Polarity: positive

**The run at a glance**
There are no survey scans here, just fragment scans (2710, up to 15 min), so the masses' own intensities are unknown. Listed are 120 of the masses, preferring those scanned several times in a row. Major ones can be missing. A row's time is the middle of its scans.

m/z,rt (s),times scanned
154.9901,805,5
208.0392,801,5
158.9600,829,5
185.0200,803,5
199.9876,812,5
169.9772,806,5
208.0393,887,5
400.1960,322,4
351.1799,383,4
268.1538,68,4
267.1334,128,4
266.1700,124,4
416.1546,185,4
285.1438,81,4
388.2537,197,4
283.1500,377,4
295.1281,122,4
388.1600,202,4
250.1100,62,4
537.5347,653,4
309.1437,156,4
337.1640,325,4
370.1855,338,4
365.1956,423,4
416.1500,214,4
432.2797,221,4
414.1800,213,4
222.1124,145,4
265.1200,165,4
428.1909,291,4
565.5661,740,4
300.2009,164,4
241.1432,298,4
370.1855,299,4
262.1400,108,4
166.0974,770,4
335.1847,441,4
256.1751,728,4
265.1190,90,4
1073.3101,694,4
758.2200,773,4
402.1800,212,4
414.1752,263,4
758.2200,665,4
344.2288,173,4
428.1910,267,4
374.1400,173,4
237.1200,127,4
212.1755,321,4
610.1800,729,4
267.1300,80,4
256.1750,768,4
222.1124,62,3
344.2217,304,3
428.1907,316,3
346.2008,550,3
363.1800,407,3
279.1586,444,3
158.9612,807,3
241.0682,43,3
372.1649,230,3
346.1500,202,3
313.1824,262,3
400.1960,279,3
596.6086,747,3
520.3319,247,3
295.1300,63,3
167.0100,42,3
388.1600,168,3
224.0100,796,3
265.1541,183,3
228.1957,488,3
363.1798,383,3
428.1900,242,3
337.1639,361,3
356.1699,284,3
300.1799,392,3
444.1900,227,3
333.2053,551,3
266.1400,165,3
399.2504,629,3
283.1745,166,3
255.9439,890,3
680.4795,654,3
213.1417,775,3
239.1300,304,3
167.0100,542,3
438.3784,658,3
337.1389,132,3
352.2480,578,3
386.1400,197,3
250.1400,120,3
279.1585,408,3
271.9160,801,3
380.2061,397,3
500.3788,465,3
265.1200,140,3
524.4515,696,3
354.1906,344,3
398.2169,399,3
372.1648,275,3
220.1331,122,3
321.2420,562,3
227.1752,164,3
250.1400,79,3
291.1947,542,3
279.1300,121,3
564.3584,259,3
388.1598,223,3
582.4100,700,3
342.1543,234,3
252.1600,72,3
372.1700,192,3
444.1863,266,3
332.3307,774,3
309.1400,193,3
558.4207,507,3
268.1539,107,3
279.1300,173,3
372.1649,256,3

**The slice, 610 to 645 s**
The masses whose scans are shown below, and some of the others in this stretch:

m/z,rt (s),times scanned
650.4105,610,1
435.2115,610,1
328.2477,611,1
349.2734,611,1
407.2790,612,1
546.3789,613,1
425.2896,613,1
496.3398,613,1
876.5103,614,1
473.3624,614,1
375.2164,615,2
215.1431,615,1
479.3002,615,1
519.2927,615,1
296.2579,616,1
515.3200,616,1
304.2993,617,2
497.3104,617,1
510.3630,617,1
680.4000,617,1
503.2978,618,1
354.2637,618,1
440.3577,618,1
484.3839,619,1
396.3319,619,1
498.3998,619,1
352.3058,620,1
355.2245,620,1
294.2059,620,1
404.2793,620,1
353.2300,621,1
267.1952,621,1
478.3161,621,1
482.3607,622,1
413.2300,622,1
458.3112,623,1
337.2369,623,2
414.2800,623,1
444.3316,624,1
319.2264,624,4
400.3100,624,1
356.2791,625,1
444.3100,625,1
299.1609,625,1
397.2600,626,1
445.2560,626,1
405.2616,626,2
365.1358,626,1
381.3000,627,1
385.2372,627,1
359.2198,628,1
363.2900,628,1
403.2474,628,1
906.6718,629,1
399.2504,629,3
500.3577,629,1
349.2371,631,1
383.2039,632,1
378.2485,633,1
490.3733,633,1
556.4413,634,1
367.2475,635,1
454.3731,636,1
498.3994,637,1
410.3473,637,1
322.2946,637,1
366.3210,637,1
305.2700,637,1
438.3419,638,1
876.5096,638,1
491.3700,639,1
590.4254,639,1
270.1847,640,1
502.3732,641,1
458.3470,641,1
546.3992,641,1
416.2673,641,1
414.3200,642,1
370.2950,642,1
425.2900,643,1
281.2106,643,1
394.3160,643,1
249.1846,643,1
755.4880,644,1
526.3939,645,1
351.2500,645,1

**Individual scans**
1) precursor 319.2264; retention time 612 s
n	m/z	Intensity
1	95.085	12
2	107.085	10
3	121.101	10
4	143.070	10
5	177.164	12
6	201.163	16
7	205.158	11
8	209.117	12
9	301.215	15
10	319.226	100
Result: Composition C20H31O3+; not identified further.
Assigned peaks:
  m/z 95.085 C7H11+
  m/z 107.085 C8H11+
  m/z 143.070 C7H11O3+
  m/z 177.164 C13H21+
  m/z 201.163 C15H21+
  m/z 205.158 C14H21O+
  m/z 209.117 C12H17O3+
  m/z 301.215 C20H29O2+ loss of H2O
  m/z 319.226 precursor

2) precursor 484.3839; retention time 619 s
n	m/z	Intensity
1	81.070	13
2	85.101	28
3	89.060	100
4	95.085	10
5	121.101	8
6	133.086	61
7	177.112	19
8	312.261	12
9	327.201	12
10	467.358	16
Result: Likely formula C24H50O8 ([M+NH4]+, ion C24H54NO8+).
Assigned peaks:
  m/z 81.070 C6H9+
  m/z 85.101 C6H13+
  m/z 89.060 C4H9O2+
  m/z 95.085 C7H11+
  m/z 177.112 C8H17O4+
  m/z 327.201 C14H31O8+
  m/z 467.358 C24H51O8+ loss of NH3
Chance of each structure for C24H50O8 [M+NH4]+:
  CCCCCCCCCCOCCOCCOCCOCCOCCOCCOCCO, p=0.50
  not listed, p=0.50

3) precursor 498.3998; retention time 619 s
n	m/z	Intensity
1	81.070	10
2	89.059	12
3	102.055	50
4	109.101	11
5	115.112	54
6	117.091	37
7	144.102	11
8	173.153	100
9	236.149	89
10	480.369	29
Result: Composition C25H56NO8+; not identified further.
Assigned peaks:
  m/z 81.070 C6H9+
  m/z 89.059 C4H9O2+
  m/z 109.101 C8H13+
  m/z 115.112 C7H15O+
  m/z 117.091 C6H13O2+
  m/z 173.153 C10H21O2+
  m/z 236.149 C10H22NO5+

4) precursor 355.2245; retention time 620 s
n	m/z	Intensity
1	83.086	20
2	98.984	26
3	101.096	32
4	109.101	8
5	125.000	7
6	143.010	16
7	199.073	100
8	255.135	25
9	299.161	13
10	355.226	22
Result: Likely formula C16H35O6P ([M+H]+, ion C16H36O6P+).
Assigned peaks:
  m/z 83.086 C6H11+
  m/z 98.984 H4O4P+
  m/z 101.096 C6H13O+
  m/z 109.101 C8H13+
  m/z 125.000 C2H6O4P+
  m/z 143.010 C2H8O5P+
  m/z 199.073 C6H16O5P+
  m/z 255.135 C10H24O5P+
  m/z 299.161 C12H28O6P+ loss of C4H8
  m/z 355.226 precursor
Chance of each structure for C16H35O6P [M+H]+:
  CCCCOCCOP(=O)(OCCCC)OCCOCCCC (in silico), p=0.22
  not listed, p=0.78

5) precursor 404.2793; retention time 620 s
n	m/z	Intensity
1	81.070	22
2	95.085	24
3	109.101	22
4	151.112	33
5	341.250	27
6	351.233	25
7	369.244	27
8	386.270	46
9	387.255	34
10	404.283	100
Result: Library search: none. Formula: undetermined. Losses from the precursor: H2O to 386.270. Small ions: 151.112 C10H15O+, 109.101 C8H13+, 95.085 C7H11+, 81.070 C6H9+.

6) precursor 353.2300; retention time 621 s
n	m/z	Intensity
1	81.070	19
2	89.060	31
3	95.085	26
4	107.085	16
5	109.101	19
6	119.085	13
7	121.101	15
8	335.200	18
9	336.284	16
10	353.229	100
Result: Likely formula C18H34O5 ([M+Na]+, ion C18H34NaO5+). This ion alone may not settle the call.
Assigned peaks:
  m/z 81.070 C6H9+
  m/z 95.085 C7H11+
  m/z 107.085 C8H11+
  m/z 109.101 C8H13+
  m/z 119.085 C9H11+
  m/z 353.229 precursor

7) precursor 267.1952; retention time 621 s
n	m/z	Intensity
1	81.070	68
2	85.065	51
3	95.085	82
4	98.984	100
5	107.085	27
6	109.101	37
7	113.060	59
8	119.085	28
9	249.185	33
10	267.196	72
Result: Composition C16H27O3+; not identified further.
Assigned peaks:
  m/z 81.070 C6H9+
  m/z 85.065 C5H9O+
  m/z 95.085 C7H11+
  m/z 107.085 C8H11+
  m/z 109.101 C8H13+
  m/z 113.060 C6H9O2+
  m/z 119.085 C9H11+
  m/z 249.185 C16H25O2+ loss of H2O
  m/z 267.196 precursor

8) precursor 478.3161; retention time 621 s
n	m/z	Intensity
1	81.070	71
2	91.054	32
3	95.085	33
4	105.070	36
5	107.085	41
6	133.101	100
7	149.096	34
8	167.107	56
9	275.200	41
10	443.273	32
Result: Likely formula C27H40O6 ([M+NH4]+, ion C27H44NO6+).
Assigned peaks:
  m/z 81.070 C6H9+
  m/z 91.054 C7H7+
  m/z 95.085 C7H11+
  m/z 105.070 C8H9+
  m/z 107.085 C8H11+
  m/z 149.096 C10H13O+
  m/z 167.107 C10H15O2+
  m/z 275.200 C18H27O2+

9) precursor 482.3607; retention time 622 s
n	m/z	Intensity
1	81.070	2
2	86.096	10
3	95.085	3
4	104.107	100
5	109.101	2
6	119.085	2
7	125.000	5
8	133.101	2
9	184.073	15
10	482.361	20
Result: Likely the lipid LPC O-16:0 (C24H52NO6P, [M+H]+).
Assigned peaks:
  m/z 86.096 C5H12N+
  m/z 104.107 C5H14NO+
  m/z 125.000 C2H6O4P+
  m/z 184.073 C5H15NO4P+
  m/z 482.361 precursor

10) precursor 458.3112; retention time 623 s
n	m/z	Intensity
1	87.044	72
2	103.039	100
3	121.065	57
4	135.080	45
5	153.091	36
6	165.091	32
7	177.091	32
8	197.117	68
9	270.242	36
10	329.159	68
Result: Best ion formula, uncertain: C24H44NO7+.
Assigned peaks:
  m/z 87.044 C4H7O2+
  m/z 103.039 C4H7O3+
  m/z 121.065 C8H9O+
  m/z 135.080 C9H11O+
  m/z 153.091 C9H13O2+
  m/z 165.091 C10H13O2+
  m/z 177.091 C11H13O2+
  m/z 197.117 C11H17O3+
  m/z 270.242 C16H32NO2+
  m/z 329.159 C16H25O7+

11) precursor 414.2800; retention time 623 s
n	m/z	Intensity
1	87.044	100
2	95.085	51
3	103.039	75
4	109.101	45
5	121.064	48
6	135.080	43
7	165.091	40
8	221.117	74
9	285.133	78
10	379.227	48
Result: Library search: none. Formula: undetermined. Small ions: 165.091 C10H13O2+, 135.080 C9H11O+, 121.064 C8H9O+, 109.101 C8H13+, 103.039 C4H7O3+, 95.085 C7H11+, 87.044 C4H7O2+.

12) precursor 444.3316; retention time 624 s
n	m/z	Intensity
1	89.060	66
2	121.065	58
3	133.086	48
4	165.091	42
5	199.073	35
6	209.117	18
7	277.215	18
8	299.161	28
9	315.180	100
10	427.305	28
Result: [M+NH4]+ of C24H42O6; a weak lead is CC(C)(C)CC(C)(C)c1ccc(OCCOCCOCCOCCOCCO)cc1 or something close to it. Class: Benzene and substituted derivatives.
Assigned peaks:
  m/z 121.065 C8H9O+
  m/z 165.091 C10H13O2+
  m/z 209.117 C12H17O3+
  m/z 315.180 C16H27O6+
  m/z 427.305 C24H43O6+ loss of NH3
Chance of each structure for C24H42O6 [M+NH4]+:
  CC(C)(C)CC(C)(C)c1ccc(OCCOCCOCCOCCOCCO)cc1, p=0.35
  not listed, p=0.65

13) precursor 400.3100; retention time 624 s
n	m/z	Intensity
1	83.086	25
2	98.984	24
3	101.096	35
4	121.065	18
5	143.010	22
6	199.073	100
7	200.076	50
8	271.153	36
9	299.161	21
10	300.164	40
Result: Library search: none. Formula: undetermined. Small ions: 121.065 C8H9O+, 101.096 C6H13O+, 83.086 C6H11+.

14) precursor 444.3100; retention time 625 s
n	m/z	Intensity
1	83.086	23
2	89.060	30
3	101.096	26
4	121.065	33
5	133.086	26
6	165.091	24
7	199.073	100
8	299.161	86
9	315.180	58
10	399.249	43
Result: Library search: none. Formula: undetermined. Small ions: 165.091 C10H13O2+, 121.065 C8H9O+, 101.096 C6H13O+, 89.060 C4H9O2+, 83.086 C6H11+.

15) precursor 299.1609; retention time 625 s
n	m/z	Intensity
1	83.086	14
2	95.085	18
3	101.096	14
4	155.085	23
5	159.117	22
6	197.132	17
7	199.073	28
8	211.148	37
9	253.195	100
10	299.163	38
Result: Best ion formula, uncertain: C17H24NaO3+. This ion alone may not settle the call.
Assigned peaks:
  m/z 83.086 C6H11+
  m/z 95.085 C7H11+
  m/z 101.096 C6H13O+
  m/z 155.085 C12H11+
  m/z 197.132 C15H17+
  m/z 199.073 C11H12NaO2+
  m/z 211.148 C16H19+
  m/z 299.163 precursor

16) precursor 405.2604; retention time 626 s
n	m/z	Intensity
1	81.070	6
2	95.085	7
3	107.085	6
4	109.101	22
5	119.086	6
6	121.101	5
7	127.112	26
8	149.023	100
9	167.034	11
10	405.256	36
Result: Likely formula C22H38O5 ([M+Na]+, ion C22H38NaO5+). A better scan would help confirm this.
Assigned peaks:
  m/z 81.070 C6H9+
  m/z 95.085 C7H11+
  m/z 107.085 C8H11+
  m/z 109.101 C8H13+
  m/z 119.086 C9H11+
  m/z 127.112 C8H15O+
  m/z 149.023 C8H5O3+
  m/z 167.034 C8H7O4+
  m/z 405.256 precursor

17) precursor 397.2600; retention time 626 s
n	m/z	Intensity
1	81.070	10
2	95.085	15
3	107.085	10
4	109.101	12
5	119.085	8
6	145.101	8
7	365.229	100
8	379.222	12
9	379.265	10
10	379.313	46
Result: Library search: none. Formula: undetermined. Small ions: 119.085 C9H11+, 109.101 C8H13+, 107.085 C8H11+, 95.085 C7H11+, 81.070 C6H9+.

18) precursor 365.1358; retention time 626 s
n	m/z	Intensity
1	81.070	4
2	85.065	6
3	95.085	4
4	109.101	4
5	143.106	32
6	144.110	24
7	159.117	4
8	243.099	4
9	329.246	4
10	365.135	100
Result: Likely formula C20H22O5 ([M+Na]+, ion C20H22NaO5+).
Assigned peaks:
  m/z 81.070 C6H9+
  m/z 85.065 C5H9O+
  m/z 95.085 C7H11+
  m/z 109.101 C8H13+
  m/z 143.106 C8H15O2+
  m/z 243.099 C13H16NaO3+
  m/z 365.135 precursor

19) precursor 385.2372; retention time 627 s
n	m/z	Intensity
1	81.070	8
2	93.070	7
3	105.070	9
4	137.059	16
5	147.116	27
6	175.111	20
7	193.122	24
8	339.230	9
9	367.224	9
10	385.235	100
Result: Composition C24H33O4+; not identified further.
Assigned peaks:
  m/z 81.070 C6H9+
  m/z 93.070 C7H9+
  m/z 105.070 C8H9+
  m/z 137.059 C8H9O2+
  m/z 147.116 C11H15+
  m/z 175.111 C12H15O+
  m/z 193.122 C12H17O2+
  m/z 385.235 precursor

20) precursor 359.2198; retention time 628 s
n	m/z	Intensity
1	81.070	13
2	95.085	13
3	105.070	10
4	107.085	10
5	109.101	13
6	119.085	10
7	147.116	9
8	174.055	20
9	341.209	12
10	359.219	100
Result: Best ion formula, uncertain: C20H32NaO4+. A better scan would help confirm this.
Assigned peaks:
  m/z 81.070 C6H9+
  m/z 95.085 C7H11+
  m/z 105.070 C8H9+
  m/z 107.085 C8H11+
  m/z 109.101 C8H13+
  m/z 119.085 C9H11+
  m/z 147.116 C11H15+
  m/z 359.219 precursor

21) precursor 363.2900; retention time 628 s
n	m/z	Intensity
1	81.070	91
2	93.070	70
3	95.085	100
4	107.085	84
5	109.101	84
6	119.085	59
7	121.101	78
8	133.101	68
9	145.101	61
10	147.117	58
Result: Best ion formula, uncertain: C23H39O3+.
Assigned peaks:
  m/z 81.070 C6H9+
  m/z 93.070 C7H9+
  m/z 95.085 C7H11+
  m/z 107.085 C8H11+
  m/z 109.101 C8H13+
  m/z 119.085 C9H11+
  m/z 147.117 C11H15+

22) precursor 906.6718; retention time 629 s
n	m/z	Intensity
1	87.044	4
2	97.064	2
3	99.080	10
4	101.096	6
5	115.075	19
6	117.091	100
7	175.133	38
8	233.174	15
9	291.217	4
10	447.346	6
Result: Likely CC(O)COC(C)COC(C)COC(C)COC(C)COC(C)COC(C)COC(C)COC(C)COC(C)COC(C)COC(C)COC(C)COC(C)COC(C)CO (C45H92O16, [M+NH4]+). Class: Organooxygen compounds.
Assigned peaks:
  m/z 99.080 C6H11O+
  m/z 101.096 C6H13O+
  m/z 115.075 C6H11O2+
  m/z 117.091 C6H13O2+
  m/z 175.133 C9H19O3+
  m/z 233.174 C12H25O4+
  m/z 447.346 C28H47O4+
Chance of each structure for C45H92O16 [M+NH4]+:
  CC(O)COC(C)COC(C)COC(C)COC(C)COC(C)COC(C)COC(C)COC(C)COC(C)COC(C)COC(C)COC(C)COC(C)COC(C)CO, p=0.77
  not listed, p=0.23

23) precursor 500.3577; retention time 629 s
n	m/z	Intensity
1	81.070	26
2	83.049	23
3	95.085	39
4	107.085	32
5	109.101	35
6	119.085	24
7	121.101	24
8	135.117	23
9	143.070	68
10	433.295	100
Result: Likely formula C27H46O7 ([M+NH4]+, ion C27H50NO7+).
Assigned peaks:
  m/z 81.070 C6H9+
  m/z 83.049 C5H7O+
  m/z 95.085 C7H11+
  m/z 107.085 C8H11+
  m/z 109.101 C8H13+
  m/z 119.085 C9H11+
  m/z 135.117 C10H15+
  m/z 143.070 C7H11O3+
  m/z 433.295 C26H41O5+

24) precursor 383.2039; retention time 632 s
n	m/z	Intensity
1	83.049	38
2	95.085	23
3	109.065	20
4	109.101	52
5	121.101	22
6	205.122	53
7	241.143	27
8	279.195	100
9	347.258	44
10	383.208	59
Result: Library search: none. Formula candidates: C18H32NaO7+, score 0.10. Small ions: 109.101 C8H13+, 109.065 C7H9O+, 95.085 C7H11+, 83.049 C5H7O+.

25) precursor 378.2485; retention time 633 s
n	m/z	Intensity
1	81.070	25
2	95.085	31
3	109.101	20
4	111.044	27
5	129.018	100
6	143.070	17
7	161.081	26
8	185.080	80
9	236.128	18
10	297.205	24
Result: [M+NH4]+ of C18H32O7; best candidate, uncertain: Tributyl citrate, CCCCOC(=O)CC(O)(CC(=O)OCCCC)C(=O)OCCCC. A better scan would help confirm this.
Assigned peaks:
  m/z 81.070 C6H9+
  m/z 95.085 C7H11+
  m/z 109.101 C8H13+
  m/z 111.044 C6H7O2+
  m/z 129.018 C5H5O4+
  m/z 143.070 C7H11O3+
  m/z 161.081 C7H13O4+
  m/z 185.080 C9H13O4+
  m/z 297.205 C17H29O4+
Chance of each structure for C18H32O7 [M+NH4]+:
  Tributyl citrate, CCCCOC(=O)CC(O)(CC(=O)OCCCC)C(=O)OCCCC, p=0.53
  tris(2-methylpropyl) 2-hydroxypropane-1,2,3-tricarboxylate, CC(C)COC(=O)CC(O)(CC(=O)OCC(C)C)C(=O)OCC(C)C, p=0.08
  CCCCOC(=O)CC(O)(CC(=O)OCC(C)C)C(=O)OCC(C)C, p=0.03
  not listed, p=0.36

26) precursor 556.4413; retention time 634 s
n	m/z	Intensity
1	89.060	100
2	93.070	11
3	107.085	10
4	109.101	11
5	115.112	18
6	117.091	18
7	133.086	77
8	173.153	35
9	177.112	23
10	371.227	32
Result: Likely formula C28H58O9 ([M+NH4]+, ion C28H62NO9+). A better scan would help confirm this.
Assigned peaks:
  m/z 89.060 C4H9O2+
  m/z 93.070 C7H9+
  m/z 107.085 C8H11+
  m/z 109.101 C8H13+
  m/z 115.112 C7H15O+
  m/z 117.091 C6H13O2+
  m/z 173.153 C10H21O2+
  m/z 177.112 C8H17O4+
  m/z 371.227 C16H35O9+
Chance of each structure for C28H58O9 [M+NH4]+:
  Octaethylene glycol monododecyl ether, CCCCCCCCCCCCOCCOCCOCCOCCOCCOCCOCCOCCO, p=0.40
  not listed, p=0.60

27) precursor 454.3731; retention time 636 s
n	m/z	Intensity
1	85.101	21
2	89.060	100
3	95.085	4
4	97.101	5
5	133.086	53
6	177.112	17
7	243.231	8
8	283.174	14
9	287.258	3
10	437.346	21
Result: [M+NH4]+ of C23H48O7; a weak lead is CCCCCCCCCCCOCCOCCOCCOCCOCCOCCO or something close to it.
Assigned peaks:
  m/z 85.101 C6H13+
  m/z 89.060 C4H9O2+
  m/z 97.101 C7H13+
  m/z 177.112 C8H17O4+
  m/z 243.231 C15H31O2+
  m/z 283.174 C12H27O7+
  m/z 437.346 C23H49O7+ loss of NH3

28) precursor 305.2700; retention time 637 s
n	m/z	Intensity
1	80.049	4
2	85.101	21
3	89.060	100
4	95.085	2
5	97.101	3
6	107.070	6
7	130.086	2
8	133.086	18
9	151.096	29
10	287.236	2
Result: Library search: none. Formula: undetermined. Small ions: 151.096 C6H15O4+, 107.070 C4H11O3+, 89.060 C4H9O2+, 85.101 C6H13+.

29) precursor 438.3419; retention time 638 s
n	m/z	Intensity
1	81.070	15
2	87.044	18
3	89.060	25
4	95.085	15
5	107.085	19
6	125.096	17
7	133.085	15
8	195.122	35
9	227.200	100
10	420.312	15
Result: Likely formula C22H44O7 ([M+NH4]+, ion C22H48NO7+).
Assigned peaks:
  m/z 81.070 C6H9+
  m/z 87.044 C4H7O2+
  m/z 89.060 C4H9O2+
  m/z 95.085 C7H11+
  m/z 107.085 C8H11+
  m/z 125.096 C8H13O+
  m/z 195.122 C8H19O5+
  m/z 227.200 C14H27O2+
Chance of each structure for C22H44O7 [M+NH4]+:
  CCCCCCCCCCCC(=O)OCCOCCOCCOCCOCCO, p=0.44
  not listed, p=0.56

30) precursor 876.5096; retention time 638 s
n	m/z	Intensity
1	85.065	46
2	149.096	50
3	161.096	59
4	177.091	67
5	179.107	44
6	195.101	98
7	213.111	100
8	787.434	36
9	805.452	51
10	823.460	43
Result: Composition C47H74NO14+; not identified further.
Assigned peaks:
  m/z 85.065 C5H9O+
  m/z 149.096 C10H13O+
  m/z 161.096 C11H13O+
  m/z 177.091 C11H13O2+
  m/z 179.107 C11H15O2+
  m/z 195.101 C11H15O3+
  m/z 213.111 C11H17O4+
  m/z 805.452 C47H65O11+
  m/z 823.460 C47H67O12+ loss of 2 H2O + NH3

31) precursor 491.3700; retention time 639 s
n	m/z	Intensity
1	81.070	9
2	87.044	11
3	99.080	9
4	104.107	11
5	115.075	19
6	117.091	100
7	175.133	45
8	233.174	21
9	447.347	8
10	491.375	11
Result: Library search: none. Formula: undetermined. Small ions: 117.091 C6H13O2+, 115.075 C6H11O2+, 104.107 C5H14NO+, 99.080 C6H11O+, 87.044 C4H7O2+, 81.070 C6H9+.

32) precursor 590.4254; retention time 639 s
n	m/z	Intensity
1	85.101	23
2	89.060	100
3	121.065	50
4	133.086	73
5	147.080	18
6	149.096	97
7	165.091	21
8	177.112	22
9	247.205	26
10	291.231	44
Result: Composition C31H60NO9+; not identified further.
Assigned peaks:
  m/z 85.101 C6H13+
  m/z 121.065 C8H9O+
  m/z 147.080 C10H11O+
  m/z 149.096 C10H13O+
  m/z 165.091 C10H13O2+
  m/z 247.205 C17H27O+
  m/z 291.231 C19H31O2+

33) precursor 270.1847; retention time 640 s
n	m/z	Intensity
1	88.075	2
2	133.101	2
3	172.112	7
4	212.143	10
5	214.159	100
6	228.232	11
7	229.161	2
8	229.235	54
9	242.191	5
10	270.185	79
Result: Likely formula C18H23NO ([M+H]+, ion C18H24NO+). Class: Indoles and derivatives. A better scan would help confirm this.
Assigned peaks:
  m/z 172.112 C12H14N+ loss of C6H10O
  m/z 212.143 C15H18N+ loss of C3H6O
  m/z 214.159 C15H20N+ loss of C3H4O
  m/z 242.191 C17H24N+ loss of CO
  m/z 270.185 precursor

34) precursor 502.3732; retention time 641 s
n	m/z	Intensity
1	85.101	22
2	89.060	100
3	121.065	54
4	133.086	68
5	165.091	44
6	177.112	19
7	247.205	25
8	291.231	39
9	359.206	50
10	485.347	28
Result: Likely formula C27H48O7 ([M+NH4]+, ion C27H52NO7+). Class: Benzene and substituted derivatives.
Assigned peaks:
  m/z 85.101 C6H13+
  m/z 121.065 C8H9O+
  m/z 165.091 C10H13O2+
  m/z 247.205 C17H27O+
  m/z 359.206 C18H31O7+
  m/z 485.347 C27H49O7+ loss of NH3
Chance of each structure for C27H48O7 [M+NH4]+:
  CCCCCCC(C)(C)c1ccc(OCCOCCOCCOCCOCCOCCO)cc1, p=0.21
  CCCCCCCCCc1ccc(OCCOCCOCCOCCOCCOCCO)cc1, p=0.14
  not listed, p=0.65

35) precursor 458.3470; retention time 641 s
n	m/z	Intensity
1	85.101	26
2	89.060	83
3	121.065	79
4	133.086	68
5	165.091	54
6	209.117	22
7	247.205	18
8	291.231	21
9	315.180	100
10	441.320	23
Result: Likely formula C25H44O6 ([M+NH4]+, ion C25H48NO6+). Class: Benzene and substituted derivatives.
Assigned peaks:
  m/z 85.101 C6H13+
  m/z 121.065 C8H9O+
  m/z 165.091 C10H13O2+
  m/z 209.117 C12H17O3+
  m/z 247.205 C17H27O+
  m/z 315.180 C16H27O6+
  m/z 441.320 C25H45O6+ loss of NH3
Chance of each structure for C25H44O6 [M+NH4]+:
  CCCCCCC(C)(C)c1ccc(OCCOCCOCCOCCOCCO)cc1, p=0.28
  CCCCCCCCCc1ccc(OCCOCCOCCOCCOCCO)cc1, p=0.14
  not listed, p=0.58

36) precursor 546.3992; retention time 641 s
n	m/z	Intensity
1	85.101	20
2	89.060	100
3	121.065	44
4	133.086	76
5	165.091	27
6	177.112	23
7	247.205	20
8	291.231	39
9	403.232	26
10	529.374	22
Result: [M+NH4]+ of C29H52O8; a weak lead is CCCCCCCCCc1ccc(OCCOCCOCCOCCOCCOCCOCCO)cc1 or something close to it.
Assigned peaks:
  m/z 85.101 C6H13+
  m/z 121.065 C8H9O+
  m/z 165.091 C10H13O2+
  m/z 247.205 C17H27O+
  m/z 291.231 C19H31O2+
  m/z 403.232 C20H35O8+
  m/z 529.374 C29H53O8+ loss of NH3
Chance of each structure for C29H52O8 [M+NH4]+:
  CCCCCCCCCc1ccc(OCCOCCOCCOCCOCCOCCOCCO)cc1, p=0.22
  CCCCCCC(C)(C)c1ccc(OCCOCCOCCOCCOCCOCCOCCO)cc1, p=0.18
  not listed, p=0.60

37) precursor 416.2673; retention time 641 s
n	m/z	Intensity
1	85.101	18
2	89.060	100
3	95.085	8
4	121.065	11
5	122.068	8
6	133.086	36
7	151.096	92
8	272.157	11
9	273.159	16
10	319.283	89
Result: [M+NH4]+ of C18H38O7S; a weak lead is 2-[2-(2-dodecoxyethoxy)ethoxy]ethyl hydrogen sulfate, CCCCCCCCCCCCOCCOCCOCCOS(=O)(=O)O or something close to it. Class: Organic sulfuric acids and derivatives.
Assigned peaks:
  m/z 85.101 C6H13+
  m/z 89.060 C4H9O2+
  m/z 95.085 C7H11+
  m/z 121.065 C8H9O+
  m/z 151.096 C6H15O4+
  m/z 319.283 C18H39O4+ loss of H3NO3S

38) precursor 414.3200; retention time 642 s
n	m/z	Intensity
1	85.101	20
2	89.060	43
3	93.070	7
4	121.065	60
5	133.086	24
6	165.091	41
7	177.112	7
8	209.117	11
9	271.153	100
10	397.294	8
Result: Likely formula C23H40O5 ([M+NH4]+, ion C23H44NO5+).
Assigned peaks:
  m/z 85.101 C6H13+
  m/z 93.070 C7H9+
  m/z 121.065 C8H9O+
  m/z 165.091 C10H13O2+
  m/z 209.117 C12H17O3+
  m/z 271.153 C14H23O5+
  m/z 397.294 C23H41O5+ loss of NH3

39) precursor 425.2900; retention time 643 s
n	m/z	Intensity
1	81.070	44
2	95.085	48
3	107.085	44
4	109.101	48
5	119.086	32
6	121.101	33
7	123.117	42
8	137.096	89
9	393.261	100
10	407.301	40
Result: Best ion formula, uncertain: C24H41O6+.
Assigned peaks:
  m/z 81.070 C6H9+
  m/z 95.085 C7H11+
  m/z 107.085 C8H11+
  m/z 109.101 C8H13+
  m/z 119.086 C9H11+
  m/z 123.117 C9H15+
  m/z 137.096 C9H13O+

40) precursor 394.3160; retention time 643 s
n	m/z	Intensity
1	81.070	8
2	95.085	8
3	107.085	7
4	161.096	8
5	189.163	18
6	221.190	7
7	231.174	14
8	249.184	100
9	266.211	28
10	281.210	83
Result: Best ion formula, uncertain: C20H44NO6+. A better scan would help confirm this.

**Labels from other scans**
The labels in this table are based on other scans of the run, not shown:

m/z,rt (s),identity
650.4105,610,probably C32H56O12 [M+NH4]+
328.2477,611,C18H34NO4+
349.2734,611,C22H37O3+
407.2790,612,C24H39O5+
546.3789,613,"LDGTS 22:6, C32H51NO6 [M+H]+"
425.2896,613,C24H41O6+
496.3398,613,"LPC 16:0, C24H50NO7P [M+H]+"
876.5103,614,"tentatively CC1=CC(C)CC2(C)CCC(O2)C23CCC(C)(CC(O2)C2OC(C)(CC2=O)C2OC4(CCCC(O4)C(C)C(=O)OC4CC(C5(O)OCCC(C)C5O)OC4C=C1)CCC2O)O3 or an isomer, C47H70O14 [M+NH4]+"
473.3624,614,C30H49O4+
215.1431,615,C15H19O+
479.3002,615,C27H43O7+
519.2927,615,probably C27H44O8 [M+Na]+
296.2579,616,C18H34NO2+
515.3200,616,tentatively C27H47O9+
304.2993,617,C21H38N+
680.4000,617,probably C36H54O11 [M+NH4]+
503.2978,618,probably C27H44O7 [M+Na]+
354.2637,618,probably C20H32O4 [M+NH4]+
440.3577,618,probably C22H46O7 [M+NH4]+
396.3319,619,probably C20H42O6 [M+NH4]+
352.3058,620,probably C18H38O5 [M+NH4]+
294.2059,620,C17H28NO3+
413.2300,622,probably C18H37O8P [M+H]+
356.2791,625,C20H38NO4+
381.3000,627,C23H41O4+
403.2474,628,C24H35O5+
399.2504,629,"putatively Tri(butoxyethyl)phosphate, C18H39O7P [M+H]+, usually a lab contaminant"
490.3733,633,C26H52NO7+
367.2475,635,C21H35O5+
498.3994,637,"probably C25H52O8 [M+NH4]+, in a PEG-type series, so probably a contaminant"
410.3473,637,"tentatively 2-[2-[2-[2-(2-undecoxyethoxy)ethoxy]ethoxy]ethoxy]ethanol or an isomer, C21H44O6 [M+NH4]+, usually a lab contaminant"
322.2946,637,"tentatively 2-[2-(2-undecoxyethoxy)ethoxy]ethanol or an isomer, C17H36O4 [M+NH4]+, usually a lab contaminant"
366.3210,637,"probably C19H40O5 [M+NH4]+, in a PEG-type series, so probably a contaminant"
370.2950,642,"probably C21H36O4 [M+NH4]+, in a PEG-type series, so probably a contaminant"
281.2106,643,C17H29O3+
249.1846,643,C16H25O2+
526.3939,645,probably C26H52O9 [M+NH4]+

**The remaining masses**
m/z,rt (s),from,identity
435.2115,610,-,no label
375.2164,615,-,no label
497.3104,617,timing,probably [M+H]+ of the molecule that gives 519.2927 (C27H44O8)
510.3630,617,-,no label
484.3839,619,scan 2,probably C24H50O8 [M+NH4]+
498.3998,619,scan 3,"C25H56NO8+, in a PEG-type series, so probably a contaminant"
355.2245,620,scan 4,probably C16H35O6P [M+H]+
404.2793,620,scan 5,no label
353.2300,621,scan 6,probably C18H34O5 [M+Na]+
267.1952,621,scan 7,C16H27O3+
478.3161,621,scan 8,probably C27H40O6 [M+NH4]+
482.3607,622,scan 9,"likely LPC O-16:0, C24H52NO6P [M+H]+"
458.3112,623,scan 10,tentatively C24H44NO7+
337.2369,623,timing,probably [M+H]+ of the molecule that gives 354.2637 (C20H32O4)
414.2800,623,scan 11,no label
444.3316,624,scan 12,"tentatively CC(C)(C)CC(C)(C)c1ccc(OCCOCCOCCOCCOCCO)cc1 or an isomer, C24H42O6 [M+NH4]+, usually a lab contaminant"
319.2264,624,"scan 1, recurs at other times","C20H31O3+ (perhaps background, or a peak's tail)"
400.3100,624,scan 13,no label
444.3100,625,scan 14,no label
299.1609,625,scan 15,tentatively C17H24NaO3+
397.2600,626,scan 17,no label
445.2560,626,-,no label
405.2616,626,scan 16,probably C22H38O5 [M+Na]+
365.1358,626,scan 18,probably C20H22O5 [M+Na]+
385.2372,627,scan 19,C24H33O4+
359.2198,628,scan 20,tentatively C20H32NaO4+
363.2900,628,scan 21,tentatively C23H39O3+
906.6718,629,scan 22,"likely CC(O)COC(C)COC(C)COC(C)COC(C)COC(C)COC(C)COC(C)COC(C)COC(C)COC(C)COC(C)COC(C)COC(C)COC(C)CO, C45H92O16 [M+NH4]+, usually a lab contaminant"
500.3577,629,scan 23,probably C27H46O7 [M+NH4]+
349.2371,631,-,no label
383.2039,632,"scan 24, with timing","probably [M+Na]+ of the molecule that gives 378.2485 (tentatively Tributyl citrate), usually a lab contaminant"
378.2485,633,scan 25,"tentatively Tributyl citrate, C18H32O7 [M+NH4]+, usually a lab contaminant"
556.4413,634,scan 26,"probably C28H58O9 [M+NH4]+, in a PEG-type series, so probably a contaminant"
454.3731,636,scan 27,"tentatively CCCCCCCCCCCOCCOCCOCCOCCOCCOCCO or an isomer, C23H48O7 [M+NH4]+, usually a lab contaminant"
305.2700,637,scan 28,no label
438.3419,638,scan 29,probably C22H44O7 [M+NH4]+
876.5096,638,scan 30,C47H74NO14+
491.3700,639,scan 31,no label
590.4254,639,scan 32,"C31H60NO9+, in a PEG-type series, so probably a contaminant"
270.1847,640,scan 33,probably C18H23NO [M+H]+
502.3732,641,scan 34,"probably C27H48O7 [M+NH4]+, in a PEG-type series, so probably a contaminant"
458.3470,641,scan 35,"probably C25H44O6 [M+NH4]+, in a PEG-type series, so probably a contaminant"
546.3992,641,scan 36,"tentatively CCCCCCCCCc1ccc(OCCOCCOCCOCCOCCOCCOCCO)cc1 or an isomer, C29H52O8 [M+NH4]+, usually a lab contaminant"
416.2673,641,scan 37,"tentatively 2-[2-(2-dodecoxyethoxy)ethoxy]ethyl hydrogen sulfate or an isomer, C18H38O7S [M+NH4]+, usually a lab contaminant"
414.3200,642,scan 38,"probably C23H40O5 [M+NH4]+, in a PEG-type series, so probably a contaminant"
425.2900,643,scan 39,tentatively C24H41O6+
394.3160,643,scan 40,tentatively C20H44NO6+
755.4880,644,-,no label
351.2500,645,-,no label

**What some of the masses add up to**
- At 615 s, 2 masses probably come from one molecule, C27H44O8: 519.2927 [M+Na]+ and 497.3104 [M+H]+.
- At 618 s, 2 masses probably come from one molecule, C20H32O4: 354.2637 [M+NH4]+ and 337.2369 [M+H]+.
- At 633 s, 2 masses probably come from one molecule, tentatively Tributyl citrate (C18H32O7), usually a lab contaminant: 378.2485 [M+NH4]+ and 383.2039 [M+Na]+.